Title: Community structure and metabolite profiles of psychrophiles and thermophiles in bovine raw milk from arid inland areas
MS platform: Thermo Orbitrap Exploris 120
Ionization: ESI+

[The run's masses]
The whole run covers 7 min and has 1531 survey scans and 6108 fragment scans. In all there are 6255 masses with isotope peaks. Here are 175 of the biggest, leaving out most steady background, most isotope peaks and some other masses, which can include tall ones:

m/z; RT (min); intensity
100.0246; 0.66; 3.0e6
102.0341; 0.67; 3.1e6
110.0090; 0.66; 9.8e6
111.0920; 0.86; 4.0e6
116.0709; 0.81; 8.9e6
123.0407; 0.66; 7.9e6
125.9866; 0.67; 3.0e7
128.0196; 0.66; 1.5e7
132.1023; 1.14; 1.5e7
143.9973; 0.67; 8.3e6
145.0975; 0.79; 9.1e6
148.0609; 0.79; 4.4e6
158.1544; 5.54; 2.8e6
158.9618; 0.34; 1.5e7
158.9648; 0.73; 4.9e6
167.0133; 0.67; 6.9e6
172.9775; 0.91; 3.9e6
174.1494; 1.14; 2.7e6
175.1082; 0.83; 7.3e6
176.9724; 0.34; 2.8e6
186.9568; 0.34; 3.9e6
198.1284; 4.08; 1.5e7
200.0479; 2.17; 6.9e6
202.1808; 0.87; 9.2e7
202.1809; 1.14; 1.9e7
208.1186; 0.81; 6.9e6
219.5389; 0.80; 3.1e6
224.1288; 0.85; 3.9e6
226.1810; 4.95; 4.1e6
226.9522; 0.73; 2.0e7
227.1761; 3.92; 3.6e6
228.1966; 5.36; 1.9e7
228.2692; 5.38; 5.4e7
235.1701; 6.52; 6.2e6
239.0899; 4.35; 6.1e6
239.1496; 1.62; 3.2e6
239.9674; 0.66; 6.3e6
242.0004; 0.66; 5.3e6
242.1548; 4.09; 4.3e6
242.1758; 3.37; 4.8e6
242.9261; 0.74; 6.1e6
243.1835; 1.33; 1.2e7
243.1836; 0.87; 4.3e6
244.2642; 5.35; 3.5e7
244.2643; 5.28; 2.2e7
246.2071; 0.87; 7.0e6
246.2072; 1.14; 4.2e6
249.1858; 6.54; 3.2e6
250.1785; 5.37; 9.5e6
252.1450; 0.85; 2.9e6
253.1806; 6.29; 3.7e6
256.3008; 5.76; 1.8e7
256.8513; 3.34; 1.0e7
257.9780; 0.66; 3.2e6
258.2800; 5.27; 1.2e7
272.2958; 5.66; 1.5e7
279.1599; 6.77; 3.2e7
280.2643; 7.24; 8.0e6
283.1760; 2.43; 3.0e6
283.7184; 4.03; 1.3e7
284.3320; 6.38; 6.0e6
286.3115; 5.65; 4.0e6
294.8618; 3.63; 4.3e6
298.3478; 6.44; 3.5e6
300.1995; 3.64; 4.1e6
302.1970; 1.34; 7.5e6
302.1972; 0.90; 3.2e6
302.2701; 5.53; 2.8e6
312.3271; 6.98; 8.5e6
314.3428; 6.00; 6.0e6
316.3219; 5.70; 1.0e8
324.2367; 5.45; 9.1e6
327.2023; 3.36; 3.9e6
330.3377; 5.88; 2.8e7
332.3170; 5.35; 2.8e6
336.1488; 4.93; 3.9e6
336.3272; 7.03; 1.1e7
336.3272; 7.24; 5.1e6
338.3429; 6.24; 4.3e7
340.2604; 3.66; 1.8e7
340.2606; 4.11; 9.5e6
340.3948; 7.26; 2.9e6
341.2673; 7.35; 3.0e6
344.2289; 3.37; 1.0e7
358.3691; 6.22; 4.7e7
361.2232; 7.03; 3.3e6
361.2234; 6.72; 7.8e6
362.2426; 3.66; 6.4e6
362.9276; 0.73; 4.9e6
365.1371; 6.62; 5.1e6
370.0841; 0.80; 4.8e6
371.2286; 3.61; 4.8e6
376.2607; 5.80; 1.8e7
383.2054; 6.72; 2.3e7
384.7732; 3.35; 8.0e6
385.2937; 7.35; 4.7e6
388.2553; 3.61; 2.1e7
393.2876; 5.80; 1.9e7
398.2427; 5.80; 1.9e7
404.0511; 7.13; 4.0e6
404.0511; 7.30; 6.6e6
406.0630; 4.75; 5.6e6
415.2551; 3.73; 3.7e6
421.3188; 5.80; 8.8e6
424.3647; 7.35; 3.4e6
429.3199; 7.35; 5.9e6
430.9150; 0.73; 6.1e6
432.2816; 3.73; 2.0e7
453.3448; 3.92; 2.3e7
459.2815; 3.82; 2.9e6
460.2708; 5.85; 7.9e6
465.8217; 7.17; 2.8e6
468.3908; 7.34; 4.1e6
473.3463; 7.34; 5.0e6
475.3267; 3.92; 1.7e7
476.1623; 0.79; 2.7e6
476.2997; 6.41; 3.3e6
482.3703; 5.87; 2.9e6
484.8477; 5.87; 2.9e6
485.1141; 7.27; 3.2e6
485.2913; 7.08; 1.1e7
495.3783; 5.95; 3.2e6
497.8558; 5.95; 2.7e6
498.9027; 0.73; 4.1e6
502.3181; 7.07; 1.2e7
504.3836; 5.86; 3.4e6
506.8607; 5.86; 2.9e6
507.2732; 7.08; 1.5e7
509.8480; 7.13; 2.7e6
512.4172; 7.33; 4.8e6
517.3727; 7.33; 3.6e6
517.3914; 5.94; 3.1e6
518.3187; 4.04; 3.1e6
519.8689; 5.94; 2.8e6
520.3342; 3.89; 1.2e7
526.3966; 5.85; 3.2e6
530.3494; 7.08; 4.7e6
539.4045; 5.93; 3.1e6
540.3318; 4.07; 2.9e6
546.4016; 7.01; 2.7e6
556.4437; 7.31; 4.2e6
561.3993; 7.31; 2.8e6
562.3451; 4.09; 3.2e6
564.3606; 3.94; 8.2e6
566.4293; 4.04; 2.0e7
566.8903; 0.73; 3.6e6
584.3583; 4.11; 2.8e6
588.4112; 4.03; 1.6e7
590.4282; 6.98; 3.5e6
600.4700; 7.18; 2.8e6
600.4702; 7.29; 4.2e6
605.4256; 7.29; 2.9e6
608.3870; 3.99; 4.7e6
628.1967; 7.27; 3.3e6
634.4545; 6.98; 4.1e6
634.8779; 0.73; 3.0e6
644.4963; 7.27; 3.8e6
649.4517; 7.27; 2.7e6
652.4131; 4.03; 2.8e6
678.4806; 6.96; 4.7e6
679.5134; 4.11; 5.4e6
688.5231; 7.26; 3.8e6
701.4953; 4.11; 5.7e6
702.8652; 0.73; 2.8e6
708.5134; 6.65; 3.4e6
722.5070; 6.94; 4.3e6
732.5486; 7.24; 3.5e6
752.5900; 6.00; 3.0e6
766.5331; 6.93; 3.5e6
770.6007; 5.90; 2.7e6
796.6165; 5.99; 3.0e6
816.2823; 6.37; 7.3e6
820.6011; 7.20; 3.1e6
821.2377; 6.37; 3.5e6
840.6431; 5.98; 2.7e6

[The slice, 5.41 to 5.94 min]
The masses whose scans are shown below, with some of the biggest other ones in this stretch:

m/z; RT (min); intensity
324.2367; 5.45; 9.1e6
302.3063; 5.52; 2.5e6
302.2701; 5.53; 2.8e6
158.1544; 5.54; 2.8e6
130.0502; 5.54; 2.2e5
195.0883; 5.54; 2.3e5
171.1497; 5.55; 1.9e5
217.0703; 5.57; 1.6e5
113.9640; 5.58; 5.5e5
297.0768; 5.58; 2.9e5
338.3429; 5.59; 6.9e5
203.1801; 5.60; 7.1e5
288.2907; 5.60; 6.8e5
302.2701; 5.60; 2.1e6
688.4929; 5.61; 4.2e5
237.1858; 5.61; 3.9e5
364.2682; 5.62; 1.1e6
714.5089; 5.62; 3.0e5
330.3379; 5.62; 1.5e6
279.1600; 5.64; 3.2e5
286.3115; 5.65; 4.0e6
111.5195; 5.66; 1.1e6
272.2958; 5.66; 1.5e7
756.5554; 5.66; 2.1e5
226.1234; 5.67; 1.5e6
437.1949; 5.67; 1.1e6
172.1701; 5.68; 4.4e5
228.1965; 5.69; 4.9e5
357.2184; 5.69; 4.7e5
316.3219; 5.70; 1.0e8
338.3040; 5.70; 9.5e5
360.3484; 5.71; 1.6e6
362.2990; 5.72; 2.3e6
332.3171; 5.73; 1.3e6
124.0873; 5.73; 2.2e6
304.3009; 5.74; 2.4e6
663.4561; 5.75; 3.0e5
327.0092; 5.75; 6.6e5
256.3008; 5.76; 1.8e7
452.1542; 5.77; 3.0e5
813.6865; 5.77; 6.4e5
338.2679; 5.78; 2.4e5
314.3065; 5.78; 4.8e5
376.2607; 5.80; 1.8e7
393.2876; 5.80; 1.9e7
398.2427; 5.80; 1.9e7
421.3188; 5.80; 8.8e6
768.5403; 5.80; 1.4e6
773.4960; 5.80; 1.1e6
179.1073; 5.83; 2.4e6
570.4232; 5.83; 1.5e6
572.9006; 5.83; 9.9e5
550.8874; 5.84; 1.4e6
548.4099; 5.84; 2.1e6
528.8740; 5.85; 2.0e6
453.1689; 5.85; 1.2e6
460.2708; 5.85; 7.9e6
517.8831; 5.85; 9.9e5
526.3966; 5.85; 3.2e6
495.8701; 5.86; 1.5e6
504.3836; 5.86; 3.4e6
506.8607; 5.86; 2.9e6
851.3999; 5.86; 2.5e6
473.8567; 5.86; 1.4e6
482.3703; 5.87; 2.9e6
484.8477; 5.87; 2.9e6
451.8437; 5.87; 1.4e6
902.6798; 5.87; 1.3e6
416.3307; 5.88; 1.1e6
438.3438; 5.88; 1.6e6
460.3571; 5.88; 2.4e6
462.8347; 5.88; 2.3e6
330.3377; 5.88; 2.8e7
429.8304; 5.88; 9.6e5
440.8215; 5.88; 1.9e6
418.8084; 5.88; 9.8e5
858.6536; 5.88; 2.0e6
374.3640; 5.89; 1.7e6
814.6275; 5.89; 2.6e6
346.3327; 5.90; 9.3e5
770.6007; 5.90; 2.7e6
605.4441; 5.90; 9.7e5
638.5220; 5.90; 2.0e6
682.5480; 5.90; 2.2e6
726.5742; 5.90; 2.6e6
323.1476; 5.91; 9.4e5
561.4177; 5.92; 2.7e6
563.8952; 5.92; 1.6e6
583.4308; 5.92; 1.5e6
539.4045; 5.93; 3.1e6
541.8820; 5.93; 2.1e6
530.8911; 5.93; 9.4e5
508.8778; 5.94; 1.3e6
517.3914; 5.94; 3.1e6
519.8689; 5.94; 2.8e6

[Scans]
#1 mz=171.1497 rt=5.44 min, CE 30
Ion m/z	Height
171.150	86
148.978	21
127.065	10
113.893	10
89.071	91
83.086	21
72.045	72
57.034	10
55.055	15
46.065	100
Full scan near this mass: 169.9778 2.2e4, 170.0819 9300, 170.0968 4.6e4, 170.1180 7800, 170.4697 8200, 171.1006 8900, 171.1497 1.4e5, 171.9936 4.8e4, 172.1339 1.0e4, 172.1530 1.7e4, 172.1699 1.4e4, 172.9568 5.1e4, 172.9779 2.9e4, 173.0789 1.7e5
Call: [M+H]+ of C9H18N2O: 3-Cyclohexyl-1,1-dimethylurea, CN(C)C(=O)NC1CCCCC1. Class: Organic carbonic acids and derivatives.
Chance of each structure for C9H18N2O [M+H]+: 3-Cyclohexyl-1,1-dimethylurea, CN(C)C(=O)NC1CCCCC1, p=91%; something else, p=9%
Peaks: 46.065: C2H8N+; 55.055: C4H7+; 57.034: C3H5O+; 72.045: C3H6NO+ loss of C6H13N; 83.086: C6H11+ (*C1CCCCC1); 89.071: C3H9N2O+ loss of C6H10; 171.150: precursor

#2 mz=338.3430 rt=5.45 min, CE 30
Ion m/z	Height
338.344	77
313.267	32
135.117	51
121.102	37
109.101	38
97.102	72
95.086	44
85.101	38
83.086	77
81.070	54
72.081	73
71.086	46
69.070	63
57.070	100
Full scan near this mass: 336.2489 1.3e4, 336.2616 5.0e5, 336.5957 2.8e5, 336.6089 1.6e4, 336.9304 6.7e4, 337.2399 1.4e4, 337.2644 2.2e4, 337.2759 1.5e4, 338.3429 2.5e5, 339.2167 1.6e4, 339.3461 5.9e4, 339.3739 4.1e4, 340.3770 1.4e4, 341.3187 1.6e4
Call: C22H44NO+; most likely C22H43NO as [M+H]+. No structure assigned.
Peaks: 57.070: C4H9+; 69.070: C5H9+; 71.086: C5H11+; 72.081: C4H10N+; 81.070: C6H9+; 83.086: C6H11+; 85.101: C6H13+; 95.086: C7H11+; 97.102: C7H13+; 109.101: C8H13+; 121.102: C9H13+; 135.117: C10H15+; 338.344: precursor

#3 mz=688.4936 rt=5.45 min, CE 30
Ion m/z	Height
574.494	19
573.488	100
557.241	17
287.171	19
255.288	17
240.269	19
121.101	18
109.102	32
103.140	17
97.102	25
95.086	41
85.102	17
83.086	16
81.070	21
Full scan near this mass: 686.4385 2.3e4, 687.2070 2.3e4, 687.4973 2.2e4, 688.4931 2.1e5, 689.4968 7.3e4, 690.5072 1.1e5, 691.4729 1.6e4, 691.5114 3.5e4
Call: The ion is C37H71NO8P+. Class: Glycerophospholipids.
Peaks: 81.070: C6H9+; 83.086: C6H11+; 85.102: C6H13+; 95.086: C7H11+; 97.102: C7H13+; 109.102: C8H13+; 121.101: C9H13+; 240.269: C16H34N+

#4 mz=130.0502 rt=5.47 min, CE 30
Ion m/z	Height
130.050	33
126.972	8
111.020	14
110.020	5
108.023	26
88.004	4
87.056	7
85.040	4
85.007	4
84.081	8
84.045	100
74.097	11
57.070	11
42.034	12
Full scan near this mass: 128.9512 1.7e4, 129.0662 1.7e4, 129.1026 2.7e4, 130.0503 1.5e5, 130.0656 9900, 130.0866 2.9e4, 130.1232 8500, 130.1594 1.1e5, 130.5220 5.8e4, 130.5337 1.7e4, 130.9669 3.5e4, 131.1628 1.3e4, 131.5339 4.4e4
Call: [M+H]+ of C5H7NO3, probably Pyroglutamic acid, O=C1CCC(C(=O)O)N1. Class: Carboxylic acids and derivatives. The spectrum may be mixed.
Chance of each structure for C5H7NO3 [M+H]+: Pyroglutamic acid, O=C1CCC(C(=O)O)N1, p=72%; something else, p=28%
Peaks: 42.034: C2H4N+ loss of C3H4O3; 84.045: C4H6NO+ loss of CH2O2; 130.050: precursor

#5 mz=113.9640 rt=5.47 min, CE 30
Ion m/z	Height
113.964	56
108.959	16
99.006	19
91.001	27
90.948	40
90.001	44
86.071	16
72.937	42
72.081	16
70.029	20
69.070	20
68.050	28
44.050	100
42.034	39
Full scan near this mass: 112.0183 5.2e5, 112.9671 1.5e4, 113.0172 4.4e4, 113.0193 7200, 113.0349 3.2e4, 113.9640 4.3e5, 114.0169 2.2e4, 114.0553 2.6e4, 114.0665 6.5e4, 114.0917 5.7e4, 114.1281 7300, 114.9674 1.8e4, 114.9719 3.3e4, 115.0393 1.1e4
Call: Unassigned.

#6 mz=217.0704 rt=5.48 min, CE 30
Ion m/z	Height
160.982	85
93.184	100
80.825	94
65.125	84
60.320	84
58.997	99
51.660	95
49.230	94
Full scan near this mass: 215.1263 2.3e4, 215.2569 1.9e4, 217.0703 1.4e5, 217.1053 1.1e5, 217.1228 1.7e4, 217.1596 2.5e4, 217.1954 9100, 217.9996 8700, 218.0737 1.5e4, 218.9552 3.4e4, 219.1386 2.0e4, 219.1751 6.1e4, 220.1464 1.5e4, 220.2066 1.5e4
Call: The ion is C8H10N4NaO2+. This ion alone may not settle the call. The spectrum may be mixed.

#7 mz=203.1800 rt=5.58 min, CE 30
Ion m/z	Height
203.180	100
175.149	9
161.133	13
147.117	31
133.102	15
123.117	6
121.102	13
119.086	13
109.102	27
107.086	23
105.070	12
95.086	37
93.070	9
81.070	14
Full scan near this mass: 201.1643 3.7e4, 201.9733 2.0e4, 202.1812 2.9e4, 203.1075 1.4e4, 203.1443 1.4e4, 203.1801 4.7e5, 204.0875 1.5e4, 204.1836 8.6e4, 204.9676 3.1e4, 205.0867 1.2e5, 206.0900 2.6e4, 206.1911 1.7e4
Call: The ion is C15H23+.
Peaks: 81.070: C6H9+; 93.070: C7H9+; 95.086: C7H11+; 105.070: C8H9+ loss of C7H14; 107.086: C8H11+ loss of C7H12; 109.102: C8H13+ loss of C7H10; 119.086: C9H11+ loss of C6H12; 121.102: C9H13+ loss of C6H10; 123.117: C9H15+ loss of C6H8; 133.102: C10H13+ loss of C5H10; 147.117: C11H15+ loss of C4H8; 161.133: C12H17+ loss of C3H6; 175.149: C13H19+ loss of C2H4; 203.180: precursor

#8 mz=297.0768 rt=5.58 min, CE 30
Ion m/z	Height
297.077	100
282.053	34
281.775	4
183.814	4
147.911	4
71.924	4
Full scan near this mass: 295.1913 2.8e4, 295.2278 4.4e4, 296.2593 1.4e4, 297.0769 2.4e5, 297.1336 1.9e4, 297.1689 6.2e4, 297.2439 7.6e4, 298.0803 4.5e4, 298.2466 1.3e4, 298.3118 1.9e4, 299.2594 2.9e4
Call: The ion is C17H13O5+.
Peaks: 282.053: C16H10O5+•; 297.077: precursor

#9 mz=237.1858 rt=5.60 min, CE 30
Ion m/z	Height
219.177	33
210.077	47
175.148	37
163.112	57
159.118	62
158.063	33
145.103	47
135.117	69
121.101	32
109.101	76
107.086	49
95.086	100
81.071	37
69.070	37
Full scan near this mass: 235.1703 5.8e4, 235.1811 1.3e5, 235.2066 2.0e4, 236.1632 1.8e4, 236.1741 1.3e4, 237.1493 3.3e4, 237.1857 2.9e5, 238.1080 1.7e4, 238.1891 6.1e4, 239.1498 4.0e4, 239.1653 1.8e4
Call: The ion is C15H25O2+.
Peaks: 69.070: C5H9+; 81.071: C6H9+; 95.086: C7H11+; 107.086: C8H11+; 109.101: C8H13+; 121.101: C9H13+; 135.117: C10H15+; 159.118: C12H15+; 163.112: C11H15O+ loss of C4H10O; 175.148: C13H19+ loss of C2H6O2

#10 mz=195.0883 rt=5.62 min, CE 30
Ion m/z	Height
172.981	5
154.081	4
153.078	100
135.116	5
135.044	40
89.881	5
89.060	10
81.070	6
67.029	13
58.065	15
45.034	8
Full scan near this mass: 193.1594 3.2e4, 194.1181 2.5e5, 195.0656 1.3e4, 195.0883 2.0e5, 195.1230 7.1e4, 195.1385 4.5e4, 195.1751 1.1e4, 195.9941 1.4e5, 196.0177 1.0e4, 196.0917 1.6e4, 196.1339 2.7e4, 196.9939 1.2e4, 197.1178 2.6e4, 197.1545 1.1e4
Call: The ion is C8H11N4O2+.
Peaks: 45.034: C2H5O+; 58.065: C3H8N+; 67.029: C3H3N2+; 81.070: C6H9+; 153.078: C6H9N4O+ loss of C2H2O

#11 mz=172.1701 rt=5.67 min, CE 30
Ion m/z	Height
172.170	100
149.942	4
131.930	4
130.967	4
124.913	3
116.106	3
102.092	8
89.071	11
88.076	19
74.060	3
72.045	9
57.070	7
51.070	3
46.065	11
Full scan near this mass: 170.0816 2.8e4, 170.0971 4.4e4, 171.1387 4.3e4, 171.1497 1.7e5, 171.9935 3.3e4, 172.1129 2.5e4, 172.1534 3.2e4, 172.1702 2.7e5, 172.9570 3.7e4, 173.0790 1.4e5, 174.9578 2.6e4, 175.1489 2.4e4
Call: C10H22NO+; most likely C10H21NO as [M+H]+. No structure assigned.
Chance of each structure for C10H21NO [M+H]+: Decanamide, CCCCCCCCCC(N)=O, p=35%; something else, p=65%
Peaks: 46.065: C2H8N+; 57.070: C4H9+; 72.045: C3H6NO+; 74.060: C3H8NO+ loss of C7H14; 88.076: C4H10NO+ loss of C6H12; 102.092: C5H12NO+ loss of C5H10; 172.170: precursor

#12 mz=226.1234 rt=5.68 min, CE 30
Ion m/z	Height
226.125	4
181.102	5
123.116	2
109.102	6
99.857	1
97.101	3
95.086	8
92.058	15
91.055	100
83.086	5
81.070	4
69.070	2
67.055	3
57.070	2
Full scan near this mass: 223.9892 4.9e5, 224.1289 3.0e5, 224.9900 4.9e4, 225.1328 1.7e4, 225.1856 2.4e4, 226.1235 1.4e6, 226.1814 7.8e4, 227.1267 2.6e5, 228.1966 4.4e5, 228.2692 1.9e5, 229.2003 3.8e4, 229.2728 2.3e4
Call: The ion is C15H16NO+.
Peaks: 81.070: C6H9+; 83.086: C6H11+; 91.055: C7H7+; 95.086: C7H11+; 181.102: C14H13+ loss of CH3NO; 226.125: precursor

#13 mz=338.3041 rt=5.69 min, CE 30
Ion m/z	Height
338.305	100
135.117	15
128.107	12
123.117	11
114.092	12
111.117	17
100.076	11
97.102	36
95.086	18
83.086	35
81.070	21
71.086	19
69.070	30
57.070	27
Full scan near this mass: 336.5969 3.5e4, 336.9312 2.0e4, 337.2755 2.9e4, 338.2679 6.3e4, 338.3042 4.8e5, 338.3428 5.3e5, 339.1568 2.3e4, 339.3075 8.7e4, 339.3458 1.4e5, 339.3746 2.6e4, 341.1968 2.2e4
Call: The ion is C19H41NNaO2+. This ion alone may not settle the call.
Peaks: 57.070: C4H9+; 69.070: C5H9+; 71.086: C5H11+; 81.070: C6H9+; 83.086: C6H11+; 95.086: C7H11+; 97.102: C7H13+; 100.076: C5H10NO+; 111.117: C8H15+; 114.092: C6H12NO+; 123.117: C9H15+; 128.107: C7H14NO+; 135.117: C10H15+; 338.305: precursor

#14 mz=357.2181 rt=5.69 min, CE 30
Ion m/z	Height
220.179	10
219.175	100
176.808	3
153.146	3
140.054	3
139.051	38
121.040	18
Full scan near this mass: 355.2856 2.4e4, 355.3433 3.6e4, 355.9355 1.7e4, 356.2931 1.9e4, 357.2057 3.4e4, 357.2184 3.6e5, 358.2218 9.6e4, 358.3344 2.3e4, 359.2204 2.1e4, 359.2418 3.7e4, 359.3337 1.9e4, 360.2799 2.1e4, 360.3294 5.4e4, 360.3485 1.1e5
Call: The ion is best explained as C21H29N2O3+.
Peaks: 121.040: C6H5N2O+; 139.051: C6H7N2O2+; 219.175: C15H23O+

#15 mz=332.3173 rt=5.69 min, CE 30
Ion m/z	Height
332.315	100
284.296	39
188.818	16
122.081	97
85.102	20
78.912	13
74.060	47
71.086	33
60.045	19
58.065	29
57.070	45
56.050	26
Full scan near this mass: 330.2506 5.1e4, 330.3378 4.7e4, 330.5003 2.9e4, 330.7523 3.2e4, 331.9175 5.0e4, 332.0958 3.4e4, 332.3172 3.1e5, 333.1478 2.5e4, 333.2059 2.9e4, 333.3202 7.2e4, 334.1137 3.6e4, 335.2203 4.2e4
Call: The ion is C19H42NO3+. Class: Organonitrogen compounds.
Chance of each structure for C19H42NO3 [M]+: CCCCCCCCCCCCCCC[N+](O)(CCO)CCO (in silico), p=15%; something else, p=85%
Peaks: 56.050: C3H6N+; 57.070: C4H9+; 58.065: C3H8N+; 60.045: C2H6NO+; 71.086: C5H11+; 74.060: C3H8NO+; 85.102: C6H13+; 122.081: C4H12NO3+; 284.296: C18H38NO+ loss of CH4O2; 332.315: precursor

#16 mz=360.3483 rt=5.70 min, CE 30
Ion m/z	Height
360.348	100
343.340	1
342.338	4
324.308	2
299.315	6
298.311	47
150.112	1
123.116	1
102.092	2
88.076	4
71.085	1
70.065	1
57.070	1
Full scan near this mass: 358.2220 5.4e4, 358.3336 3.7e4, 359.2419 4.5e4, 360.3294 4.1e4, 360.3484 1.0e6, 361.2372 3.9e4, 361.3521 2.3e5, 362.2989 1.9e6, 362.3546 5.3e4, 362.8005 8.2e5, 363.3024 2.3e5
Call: C21H46NO3+; most likely C21H45NO3 as [M+H]+. No structure assigned.
Chance of each structure for C21H45NO3 [M+H]+: CCCCCCCCCCCCCCCN(CCO)CCOCCO (in silico), p=21%; something else, p=79%
Peaks: 88.076: C4H10NO+; 102.092: C5H12NO+; 298.311: C19H40NO+ loss of C2H6O2; 342.338: C21H44NO2+ loss of H2O; 360.348: precursor

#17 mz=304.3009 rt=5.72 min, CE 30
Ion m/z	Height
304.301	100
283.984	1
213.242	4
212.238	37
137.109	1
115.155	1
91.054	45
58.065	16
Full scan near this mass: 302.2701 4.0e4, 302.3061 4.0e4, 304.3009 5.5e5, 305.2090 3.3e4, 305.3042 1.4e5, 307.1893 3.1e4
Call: The ion is C21H38N+. Class: Benzene and substituted derivatives.
Peaks: 58.065: C3H8N+; 91.054: C7H7+; 212.238: C14H30N+ loss of C7H8; 304.301: precursor

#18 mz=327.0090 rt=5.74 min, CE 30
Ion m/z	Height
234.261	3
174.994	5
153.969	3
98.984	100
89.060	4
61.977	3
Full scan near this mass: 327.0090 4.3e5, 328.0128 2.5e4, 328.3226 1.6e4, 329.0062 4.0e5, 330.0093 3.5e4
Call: The ion is C9H19Cl3O4P+. Class: Organic phosphoric acids and derivatives.
Chance of each structure for C9H18Cl3O4P [M+H]+: Tris(1-chloro-2-propyl)phosphate, CC(CCl)OP(=O)(OC(C)CCl)OC(C)CCl, p=28%; bis(1-chloropropan-2-yl) 2-chloropropyl phosphate, CC(Cl)COP(=O)(OC(C)CCl)OC(C)CCl, p=5%; Tris(2-chloropropyl) phosphate, CC(Cl)COP(=O)(OCC(C)Cl)OCC(C)Cl, p=4%; something else, p=63%

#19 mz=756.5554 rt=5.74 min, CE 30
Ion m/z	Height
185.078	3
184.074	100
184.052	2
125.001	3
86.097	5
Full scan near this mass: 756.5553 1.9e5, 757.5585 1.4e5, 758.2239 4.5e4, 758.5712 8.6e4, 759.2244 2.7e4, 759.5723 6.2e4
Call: Fragments are those of a phosphatidylcholine. Mass fits PC 34:3, C42H78NO8P, as [M+H]+.
Peaks: 86.097: C5H12N+; 184.074: C5H15NO4P+

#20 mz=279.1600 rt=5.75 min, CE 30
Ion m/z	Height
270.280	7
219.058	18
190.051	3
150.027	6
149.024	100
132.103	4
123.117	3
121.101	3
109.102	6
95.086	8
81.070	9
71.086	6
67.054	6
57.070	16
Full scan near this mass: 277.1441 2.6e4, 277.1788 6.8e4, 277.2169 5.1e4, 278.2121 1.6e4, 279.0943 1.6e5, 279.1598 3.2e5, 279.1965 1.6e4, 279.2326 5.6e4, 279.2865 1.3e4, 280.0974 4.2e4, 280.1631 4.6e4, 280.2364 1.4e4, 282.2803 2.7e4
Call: Level 3: C16H22O4 | [M+H]+ | Dibutyl phthalate or isomer | CCCCOC(=O)c1ccccc1C(=O)OCCCC The isomer Diisobutyl phthalate (CC(C)COC(=O)c1ccccc1C(=O)OCC(C)C) fits about as well. Belongs to Benzene and substituted derivatives.
Peaks: 57.070: C4H9+; 67.054: C5H7+; 81.070: C6H9+; 95.086: C7H11+; 109.102: C8H13+; 121.101: C9H13+; 123.117: C9H15+; 149.024: C8H5O3+

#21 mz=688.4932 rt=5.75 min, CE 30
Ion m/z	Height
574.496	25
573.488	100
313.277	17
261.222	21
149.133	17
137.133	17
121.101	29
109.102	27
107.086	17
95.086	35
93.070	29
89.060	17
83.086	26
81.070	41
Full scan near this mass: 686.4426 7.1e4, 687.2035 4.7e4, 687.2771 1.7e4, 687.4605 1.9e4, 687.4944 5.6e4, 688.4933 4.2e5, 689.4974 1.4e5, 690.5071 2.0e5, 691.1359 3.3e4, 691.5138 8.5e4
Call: The ion is C37H71NO8P+. Class: Glycerophospholipids.
Peaks: 81.070: C6H9+; 83.086: C6H11+; 93.070: C7H9+; 95.086: C7H11+; 107.086: C8H11+; 109.102: C8H13+; 121.101: C9H13+; 137.133: C10H17+; 149.133: C11H17+; 261.222: C18H29O+; 313.277: C22H35N+•

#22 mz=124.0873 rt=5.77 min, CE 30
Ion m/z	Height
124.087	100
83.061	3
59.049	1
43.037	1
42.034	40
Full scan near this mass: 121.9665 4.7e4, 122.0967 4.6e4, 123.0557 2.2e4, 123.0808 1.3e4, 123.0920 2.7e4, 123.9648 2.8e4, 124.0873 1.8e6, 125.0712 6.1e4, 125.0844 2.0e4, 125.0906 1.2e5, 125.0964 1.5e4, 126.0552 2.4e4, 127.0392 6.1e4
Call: C6H10N3+; most likely C6H9N3 as [M+H]+. No structure assigned.
Chance of each structure for C6H9N3 [M+H]+: 2,4,6-trimethyl-1,3,5-triazine, Cc1nc(C)nc(C)n1, p=43%; 3,3'-Iminobispropanenitrile, N#CCCNCCC#N, p=10%; 2,5-dimethylpyrimidin-4-amine, Cc1ncc(C)c(N)n1, p=3%; something else, p=44%
Peaks: 42.034: C2H4N+ loss of C4H6N2; 83.061: C4H7N2+ loss of C2H3N; 124.087: precursor

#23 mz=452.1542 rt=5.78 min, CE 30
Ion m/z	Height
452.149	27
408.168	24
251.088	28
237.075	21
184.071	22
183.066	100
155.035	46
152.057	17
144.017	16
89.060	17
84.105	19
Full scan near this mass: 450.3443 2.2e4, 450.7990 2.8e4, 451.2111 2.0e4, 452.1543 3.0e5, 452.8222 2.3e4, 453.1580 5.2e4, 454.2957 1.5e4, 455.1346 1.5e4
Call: Small ions: 155.035 C7H7O4+, 89.060 C4H9O2+.

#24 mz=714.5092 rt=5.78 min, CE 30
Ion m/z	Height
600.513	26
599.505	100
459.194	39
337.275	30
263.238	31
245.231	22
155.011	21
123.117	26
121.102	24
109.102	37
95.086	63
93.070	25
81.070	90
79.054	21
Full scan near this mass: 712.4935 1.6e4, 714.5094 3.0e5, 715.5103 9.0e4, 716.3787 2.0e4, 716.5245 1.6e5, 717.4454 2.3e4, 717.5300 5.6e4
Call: The ion is C39H73NO8P+. Class: Glycerophospholipids.
Peaks: 79.054: C6H7+; 81.070: C6H9+; 93.070: C7H9+; 95.086: C7H11+; 109.102: C8H13+; 121.102: C9H13+; 123.117: C9H15+; 155.011: C3H8O5P+; 263.238: C18H31O+; 337.275: C21H37O3+; 600.513: C35H71NO4P+

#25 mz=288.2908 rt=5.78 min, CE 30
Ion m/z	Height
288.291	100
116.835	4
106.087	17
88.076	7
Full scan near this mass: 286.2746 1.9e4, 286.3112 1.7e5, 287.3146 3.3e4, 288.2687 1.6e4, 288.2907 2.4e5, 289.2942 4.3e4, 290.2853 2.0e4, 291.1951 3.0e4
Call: The ion is C17H38NO2+.
Peaks: 88.076: C4H10NO+; 106.087: C4H12NO2+; 288.291: precursor

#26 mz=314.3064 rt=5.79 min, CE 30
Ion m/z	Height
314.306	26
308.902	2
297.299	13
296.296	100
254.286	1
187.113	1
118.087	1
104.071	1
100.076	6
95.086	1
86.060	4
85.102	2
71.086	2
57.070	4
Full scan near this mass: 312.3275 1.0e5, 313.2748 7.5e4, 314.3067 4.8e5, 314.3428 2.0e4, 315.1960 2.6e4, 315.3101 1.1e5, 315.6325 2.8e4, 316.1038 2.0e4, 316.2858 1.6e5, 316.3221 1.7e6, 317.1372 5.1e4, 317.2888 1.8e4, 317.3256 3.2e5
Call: C19H40NO2+; most likely C19H39NO2 as [M+H]+. No structure assigned.
Peaks: 57.070: C4H9+; 86.060: C4H8NO+; 100.076: C5H10NO+; 296.296: C19H38NO+ loss of H2O; 314.306: precursor

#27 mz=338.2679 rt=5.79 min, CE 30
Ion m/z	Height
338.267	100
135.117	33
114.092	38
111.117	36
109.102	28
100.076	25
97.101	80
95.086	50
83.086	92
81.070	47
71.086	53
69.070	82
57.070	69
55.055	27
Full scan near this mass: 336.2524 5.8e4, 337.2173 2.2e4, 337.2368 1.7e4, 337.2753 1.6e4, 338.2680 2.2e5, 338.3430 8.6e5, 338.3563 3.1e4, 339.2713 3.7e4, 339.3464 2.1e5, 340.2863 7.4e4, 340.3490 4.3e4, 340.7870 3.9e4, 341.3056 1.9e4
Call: Ion formula probably C18H37NNaO3+. This ion alone may not settle the call. The spectrum may be mixed.
Peaks: 55.055: C4H7+; 57.070: C4H9+; 69.070: C5H9+; 71.086: C5H11+; 81.070: C6H9+; 83.086: C6H11+; 95.086: C7H11+; 97.101: C7H13+; 100.076: C5H10NO+; 109.102: C8H13+; 111.117: C8H15+; 114.092: C6H12NO+; 135.117: C10H15+; 338.267: precursor

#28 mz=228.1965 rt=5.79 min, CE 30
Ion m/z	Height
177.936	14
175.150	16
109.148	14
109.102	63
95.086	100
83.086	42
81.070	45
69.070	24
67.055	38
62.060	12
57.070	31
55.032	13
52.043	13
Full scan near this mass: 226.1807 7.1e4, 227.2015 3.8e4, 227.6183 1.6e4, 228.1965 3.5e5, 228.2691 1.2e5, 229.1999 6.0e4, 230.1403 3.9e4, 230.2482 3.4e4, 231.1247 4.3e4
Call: C13H26NO2+; most likely C13H25NO2 as [M+H]+. No structure assigned.
Peaks: 57.070: C4H9+; 62.060: C2H8NO+; 67.055: C5H7+; 69.070: C5H9+; 81.070: C6H9+; 83.086: C6H11+; 95.086: C7H11+; 109.102: C8H13+

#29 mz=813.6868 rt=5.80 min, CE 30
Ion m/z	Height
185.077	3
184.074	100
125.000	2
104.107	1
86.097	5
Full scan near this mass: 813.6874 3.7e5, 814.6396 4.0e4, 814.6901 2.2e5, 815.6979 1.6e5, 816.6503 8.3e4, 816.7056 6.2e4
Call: Lipid: SM 42:2;O2 (C47H93N2O6P, [M+H]+).
Peaks: 86.097: C5H12N+; 184.074: C5H15NO4P+

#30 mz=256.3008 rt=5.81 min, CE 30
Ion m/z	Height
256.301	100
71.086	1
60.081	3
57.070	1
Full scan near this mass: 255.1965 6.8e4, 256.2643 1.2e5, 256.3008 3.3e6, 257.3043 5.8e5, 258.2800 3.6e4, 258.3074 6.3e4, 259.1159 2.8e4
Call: [M]+ of C17H38N: Trimethyltetradecylammonium, CCCCCCCCCCCCCC[N+](C)(C)C, or an isomer much like it. Class: Organonitrogen compounds.
Peaks: 57.070: C4H9+; 60.081: C3H10N+; 71.086: C5H11+; 256.301: precursor

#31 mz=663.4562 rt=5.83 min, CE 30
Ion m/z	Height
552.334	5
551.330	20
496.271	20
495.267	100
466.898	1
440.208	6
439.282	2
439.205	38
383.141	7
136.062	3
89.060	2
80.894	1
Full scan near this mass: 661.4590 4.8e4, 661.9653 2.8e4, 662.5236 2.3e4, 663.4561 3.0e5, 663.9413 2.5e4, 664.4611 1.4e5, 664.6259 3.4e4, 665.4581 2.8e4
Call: [M+H]+ of C42H63O4P, probably Tris(2,4-di-tert-butylphenyl)phosphate, CC(C)(C)c1ccc(OP(=O)(Oc2ccc(C(C)(C)C)cc2C(C)(C)C)Oc2ccc(C(C)(C)C)cc2C(C)(C)C)c(C(C)(C)C)c1. Class: Organic phosphoric acids and derivatives.
Chance of each structure for C42H63O4P [M+H]+: Tris(2,4-di-tert-butylphenyl)phosphate, CC(C)(C)c1ccc(OP(=O)(Oc2ccc(C(C)(C)C)cc2C(C)(C)C)Oc2ccc(C(C)(C)C)cc2C(C)(C)C)c(C(C)(C)C)c1, p=82%; something else, p=18%
Peaks: 383.141: C22H24O4P+; 439.205: C26H32O4P+; 495.267: C30H40O4P+; 551.330: C34H48O4P+

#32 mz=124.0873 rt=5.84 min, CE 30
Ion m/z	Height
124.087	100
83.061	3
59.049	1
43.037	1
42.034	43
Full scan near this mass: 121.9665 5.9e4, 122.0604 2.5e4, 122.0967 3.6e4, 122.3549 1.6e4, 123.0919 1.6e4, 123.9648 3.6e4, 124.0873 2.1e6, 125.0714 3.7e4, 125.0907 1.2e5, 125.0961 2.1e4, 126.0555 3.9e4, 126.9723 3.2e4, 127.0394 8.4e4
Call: C6H10N3+; most likely C6H9N3 as [M+H]+. No structure assigned.
Chance of each structure for C6H9N3 [M+H]+: 2,4,6-trimethyl-1,3,5-triazine, Cc1nc(C)nc(C)n1, p=43%; 3,3'-Iminobispropanenitrile, N#CCCNCCC#N, p=10%; 2,5-dimethylpyrimidin-4-amine, Cc1ncc(C)c(N)n1, p=3%; something else, p=44%
Peaks: 42.034: C2H4N+ loss of C4H6N2; 83.061: C4H7N2+ loss of C2H3N; 124.087: precursor

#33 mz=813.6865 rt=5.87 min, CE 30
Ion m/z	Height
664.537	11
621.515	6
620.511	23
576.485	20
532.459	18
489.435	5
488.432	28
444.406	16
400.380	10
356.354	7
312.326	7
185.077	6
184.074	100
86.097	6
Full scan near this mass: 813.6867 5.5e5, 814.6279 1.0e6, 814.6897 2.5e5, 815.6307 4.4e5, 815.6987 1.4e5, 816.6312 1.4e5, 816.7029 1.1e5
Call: sphingomyelin; SM 42:2;O2; C47H93N2O6P; [M+H]+.
Peaks: 86.097: C5H12N+; 184.074: C5H15NO4P+; 312.326: C20H42NO+; 356.354: C22H46NO2+; 400.380: C24H50NO3+

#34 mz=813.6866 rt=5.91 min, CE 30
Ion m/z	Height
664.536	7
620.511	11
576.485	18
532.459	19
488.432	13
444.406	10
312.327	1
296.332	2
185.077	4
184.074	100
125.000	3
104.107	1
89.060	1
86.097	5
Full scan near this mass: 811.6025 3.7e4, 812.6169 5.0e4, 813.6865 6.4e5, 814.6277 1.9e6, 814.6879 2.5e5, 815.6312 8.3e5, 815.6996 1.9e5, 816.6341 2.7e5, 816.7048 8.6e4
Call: sphingomyelin; SM 42:2;O2; C47H93N2O6P; [M+H]+.
Peaks: 86.097: C5H12N+; 184.074: C5H15NO4P+

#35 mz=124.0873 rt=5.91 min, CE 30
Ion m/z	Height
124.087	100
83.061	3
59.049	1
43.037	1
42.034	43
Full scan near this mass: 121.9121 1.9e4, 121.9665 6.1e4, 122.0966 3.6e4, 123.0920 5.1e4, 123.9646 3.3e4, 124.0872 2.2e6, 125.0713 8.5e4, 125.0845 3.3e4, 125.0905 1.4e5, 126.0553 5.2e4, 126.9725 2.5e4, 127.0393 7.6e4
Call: C6H10N3+; most likely C6H9N3 as [M+H]+. No structure assigned.
Chance of each structure for C6H9N3 [M+H]+: 2,4,6-trimethyl-1,3,5-triazine, Cc1nc(C)nc(C)n1, p=43%; 3,3'-Iminobispropanenitrile, N#CCCNCCC#N, p=10%; 2,5-dimethylpyrimidin-4-amine, Cc1ncc(C)c(N)n1, p=3%; something else, p=44%
Peaks: 42.034: C2H4N+ loss of C4H6N2; 83.061: C4H7N2+ loss of C2H3N; 124.087: precursor

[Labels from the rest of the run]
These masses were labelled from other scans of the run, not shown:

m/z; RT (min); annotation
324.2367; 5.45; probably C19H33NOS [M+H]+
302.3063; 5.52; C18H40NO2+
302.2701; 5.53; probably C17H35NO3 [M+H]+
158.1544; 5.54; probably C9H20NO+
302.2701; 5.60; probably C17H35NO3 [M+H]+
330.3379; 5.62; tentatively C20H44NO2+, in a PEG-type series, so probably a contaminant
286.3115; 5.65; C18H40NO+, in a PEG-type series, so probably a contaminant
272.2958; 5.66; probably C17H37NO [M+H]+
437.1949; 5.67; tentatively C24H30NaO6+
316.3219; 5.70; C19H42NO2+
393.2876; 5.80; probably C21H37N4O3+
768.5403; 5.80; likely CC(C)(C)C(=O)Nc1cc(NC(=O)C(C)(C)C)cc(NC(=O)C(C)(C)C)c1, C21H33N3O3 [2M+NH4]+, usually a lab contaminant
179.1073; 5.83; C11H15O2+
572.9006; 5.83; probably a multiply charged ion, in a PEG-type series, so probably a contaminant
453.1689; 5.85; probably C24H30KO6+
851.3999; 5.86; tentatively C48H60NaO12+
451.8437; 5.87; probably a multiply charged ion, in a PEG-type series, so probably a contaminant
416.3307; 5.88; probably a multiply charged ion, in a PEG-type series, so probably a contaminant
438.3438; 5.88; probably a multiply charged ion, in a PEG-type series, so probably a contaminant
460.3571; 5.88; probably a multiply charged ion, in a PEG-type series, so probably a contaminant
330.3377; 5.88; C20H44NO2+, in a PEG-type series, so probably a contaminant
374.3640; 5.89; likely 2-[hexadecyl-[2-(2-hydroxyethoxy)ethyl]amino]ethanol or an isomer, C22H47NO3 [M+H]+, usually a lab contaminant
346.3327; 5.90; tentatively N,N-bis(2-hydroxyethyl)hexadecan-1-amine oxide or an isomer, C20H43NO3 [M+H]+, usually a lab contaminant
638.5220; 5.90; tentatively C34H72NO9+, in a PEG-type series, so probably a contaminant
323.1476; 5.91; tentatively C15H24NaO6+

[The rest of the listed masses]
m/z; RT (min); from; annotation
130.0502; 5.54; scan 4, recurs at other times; likely Pyroglutamic acid, C5H7NO3 [M+H]+ (the spectrum may be mixed) (perhaps background, or a peak's tail)
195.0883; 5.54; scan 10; C8H11N4O2+
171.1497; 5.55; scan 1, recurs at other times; 3-Cyclohexyl-1,1-dimethylurea, C9H18N2O [M+H]+ (perhaps background, or a peak's tail)
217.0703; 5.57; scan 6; probably C8H10N4NaO2+ (the spectrum may be mixed)
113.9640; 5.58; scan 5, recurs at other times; unknown (perhaps background, or a peak's tail)
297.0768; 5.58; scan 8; C17H13O5+
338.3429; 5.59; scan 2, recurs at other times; probably C22H43NO [M+H]+ (perhaps background, or a peak's tail)
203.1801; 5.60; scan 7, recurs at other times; C15H23+ (perhaps background, or a peak's tail)
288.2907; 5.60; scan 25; C17H38NO2+
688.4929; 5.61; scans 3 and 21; C37H71NO8P+
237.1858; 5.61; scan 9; C15H25O2+
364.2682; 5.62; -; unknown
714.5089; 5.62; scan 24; C39H73NO8P+
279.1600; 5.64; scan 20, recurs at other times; tentatively Dibutyl phthalate or an isomer, C16H22O4 [M+H]+, usually a lab contaminant (perhaps background, or a peak's tail)
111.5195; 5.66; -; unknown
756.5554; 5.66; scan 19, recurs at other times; PC 34:3, C42H78NO8P [M+H]+ (perhaps background, or a peak's tail)
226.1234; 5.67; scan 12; C15H16NO+
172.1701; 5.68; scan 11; probably C10H21NO [M+H]+
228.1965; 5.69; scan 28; probably C13H25NO2 [M+H]+
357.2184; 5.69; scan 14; C21H29N2O3+
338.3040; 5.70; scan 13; probably C19H41NNaO2+
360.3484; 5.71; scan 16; probably C21H45NO3 [M+H]+
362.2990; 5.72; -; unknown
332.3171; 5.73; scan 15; C19H42NO3+
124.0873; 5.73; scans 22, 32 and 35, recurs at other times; probably C6H9N3 [M+H]+ (perhaps background, or a peak's tail)
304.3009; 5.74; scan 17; C21H38N+
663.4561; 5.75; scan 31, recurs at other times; likely Tris(2,4-di-tert-butylphenyl)phosphate, C42H63O4P [M+H]+, usually a lab contaminant (perhaps background, or a peak's tail)
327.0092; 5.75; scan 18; C9H19Cl3O4P+
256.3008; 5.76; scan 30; Trimethyltetradecylammonium or an isomer, C17H38N [M]+, usually a lab contaminant
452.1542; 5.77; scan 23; unknown
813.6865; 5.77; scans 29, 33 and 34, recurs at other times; SM 42:2;O2, C47H93N2O6P [M+H]+ (perhaps background, or a peak's tail)
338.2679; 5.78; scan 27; tentatively C18H37NNaO3+ (the spectrum may be mixed)
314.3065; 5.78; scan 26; probably C19H39NO2 [M+H]+
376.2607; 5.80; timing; probably [M+H]+ of the molecule that gives 768.5403 (C21H33N3O3), usually a lab contaminant
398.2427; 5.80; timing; probably [M+Na]+ of the molecule that gives 393.2876 (C21H33N3O3)
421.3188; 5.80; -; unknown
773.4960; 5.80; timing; probably [2M+Na]+ of the molecule that gives 768.5403 (C21H33N3O3), usually a lab contaminant
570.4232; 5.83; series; likely a PEG-type polymer or detergent, in a series 44.026 Da apart in neutral mass
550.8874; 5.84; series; likely a PEG-type polymer or detergent, in a series 44.026 Da apart in neutral mass
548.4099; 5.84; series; likely a PEG-type polymer or detergent, in a series 44.026 Da apart in neutral mass
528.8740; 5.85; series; likely a PEG-type polymer or detergent, in a series 44.026 Da apart in neutral mass
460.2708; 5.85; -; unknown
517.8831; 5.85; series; likely a PEG-type polymer or detergent, in a series 44.026 Da apart in neutral mass
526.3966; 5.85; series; likely a PEG-type polymer or detergent, in a series 44.026 Da apart in neutral mass
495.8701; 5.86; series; likely a PEG-type polymer or detergent, in a series 44.026 Da apart in neutral mass
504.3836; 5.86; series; likely a PEG-type polymer or detergent, in a series 44.026 Da apart in neutral mass
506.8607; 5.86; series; likely a PEG-type polymer or detergent, in a series 44.026 Da apart in neutral mass
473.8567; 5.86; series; likely a PEG-type polymer or detergent, in a series 44.026 Da apart in neutral mass
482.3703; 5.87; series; likely a PEG-type polymer or detergent, in a series 44.026 Da apart in neutral mass
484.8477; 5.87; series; likely a PEG-type polymer or detergent, in a series 44.026 Da apart in neutral mass
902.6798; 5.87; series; likely a PEG-type polymer or detergent, in a series 44.026 Da apart in neutral mass
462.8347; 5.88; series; likely a PEG-type polymer or detergent, in a series 44.026 Da apart in neutral mass
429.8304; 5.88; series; likely a PEG-type polymer or detergent, in a series 44.026 Da apart in neutral mass
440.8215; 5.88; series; likely a PEG-type polymer or detergent, in a series 44.026 Da apart in neutral mass
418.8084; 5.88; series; likely a PEG-type polymer or detergent, in a series 44.026 Da apart in neutral mass
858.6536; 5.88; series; likely a PEG-type polymer or detergent, in a series 44.026 Da apart in neutral mass
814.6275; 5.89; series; likely a PEG-type polymer or detergent, in a series 44.026 Da apart in neutral mass
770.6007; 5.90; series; likely a PEG-type polymer or detergent, in a series 44.026 Da apart in neutral mass
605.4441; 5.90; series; likely a PEG-type polymer or detergent, in a series 44.026 Da apart in neutral mass
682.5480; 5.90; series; likely a PEG-type polymer or detergent, in a series 44.026 Da apart in neutral mass
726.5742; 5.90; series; likely a PEG-type polymer or detergent, in a series 44.026 Da apart in neutral mass
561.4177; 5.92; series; likely a PEG-type polymer or detergent, in a series 44.026 Da apart in neutral mass
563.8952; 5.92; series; likely a PEG-type polymer or detergent, in a series 44.026 Da apart in neutral mass
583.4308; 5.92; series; likely a PEG-type polymer or detergent, in a series 44.026 Da apart in neutral mass
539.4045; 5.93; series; likely a PEG-type polymer or detergent, in a series 44.026 Da apart in neutral mass
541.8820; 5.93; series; likely a PEG-type polymer or detergent, in a series 44.026 Da apart in neutral mass
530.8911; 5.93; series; likely a PEG-type polymer or detergent, in a series 44.026 Da apart in neutral mass
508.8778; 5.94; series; likely a PEG-type polymer or detergent, in a series 44.026 Da apart in neutral mass
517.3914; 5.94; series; likely a PEG-type polymer or detergent, in a series 44.026 Da apart in neutral mass
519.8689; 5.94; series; likely a PEG-type polymer or detergent, in a series 44.026 Da apart in neutral mass

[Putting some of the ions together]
- At 5.80 min, 3 masses probably come from one molecule, likely CC(C)(C)C(=O)Nc1cc(NC(=O)C(C)(C)C)cc(NC(=O)C(C)(C)C)c1 (C21H33N3O3), usually a lab contaminant: 768.5403 [2M+NH4]+, 376.2607 [M+H]+ and 773.4960 [2M+Na]+.
- At 5.80 min, 2 masses probably come from one molecule, C21H33N3O3: 393.2876 [M+NH4]+ and 398.2427 [M+Na]+.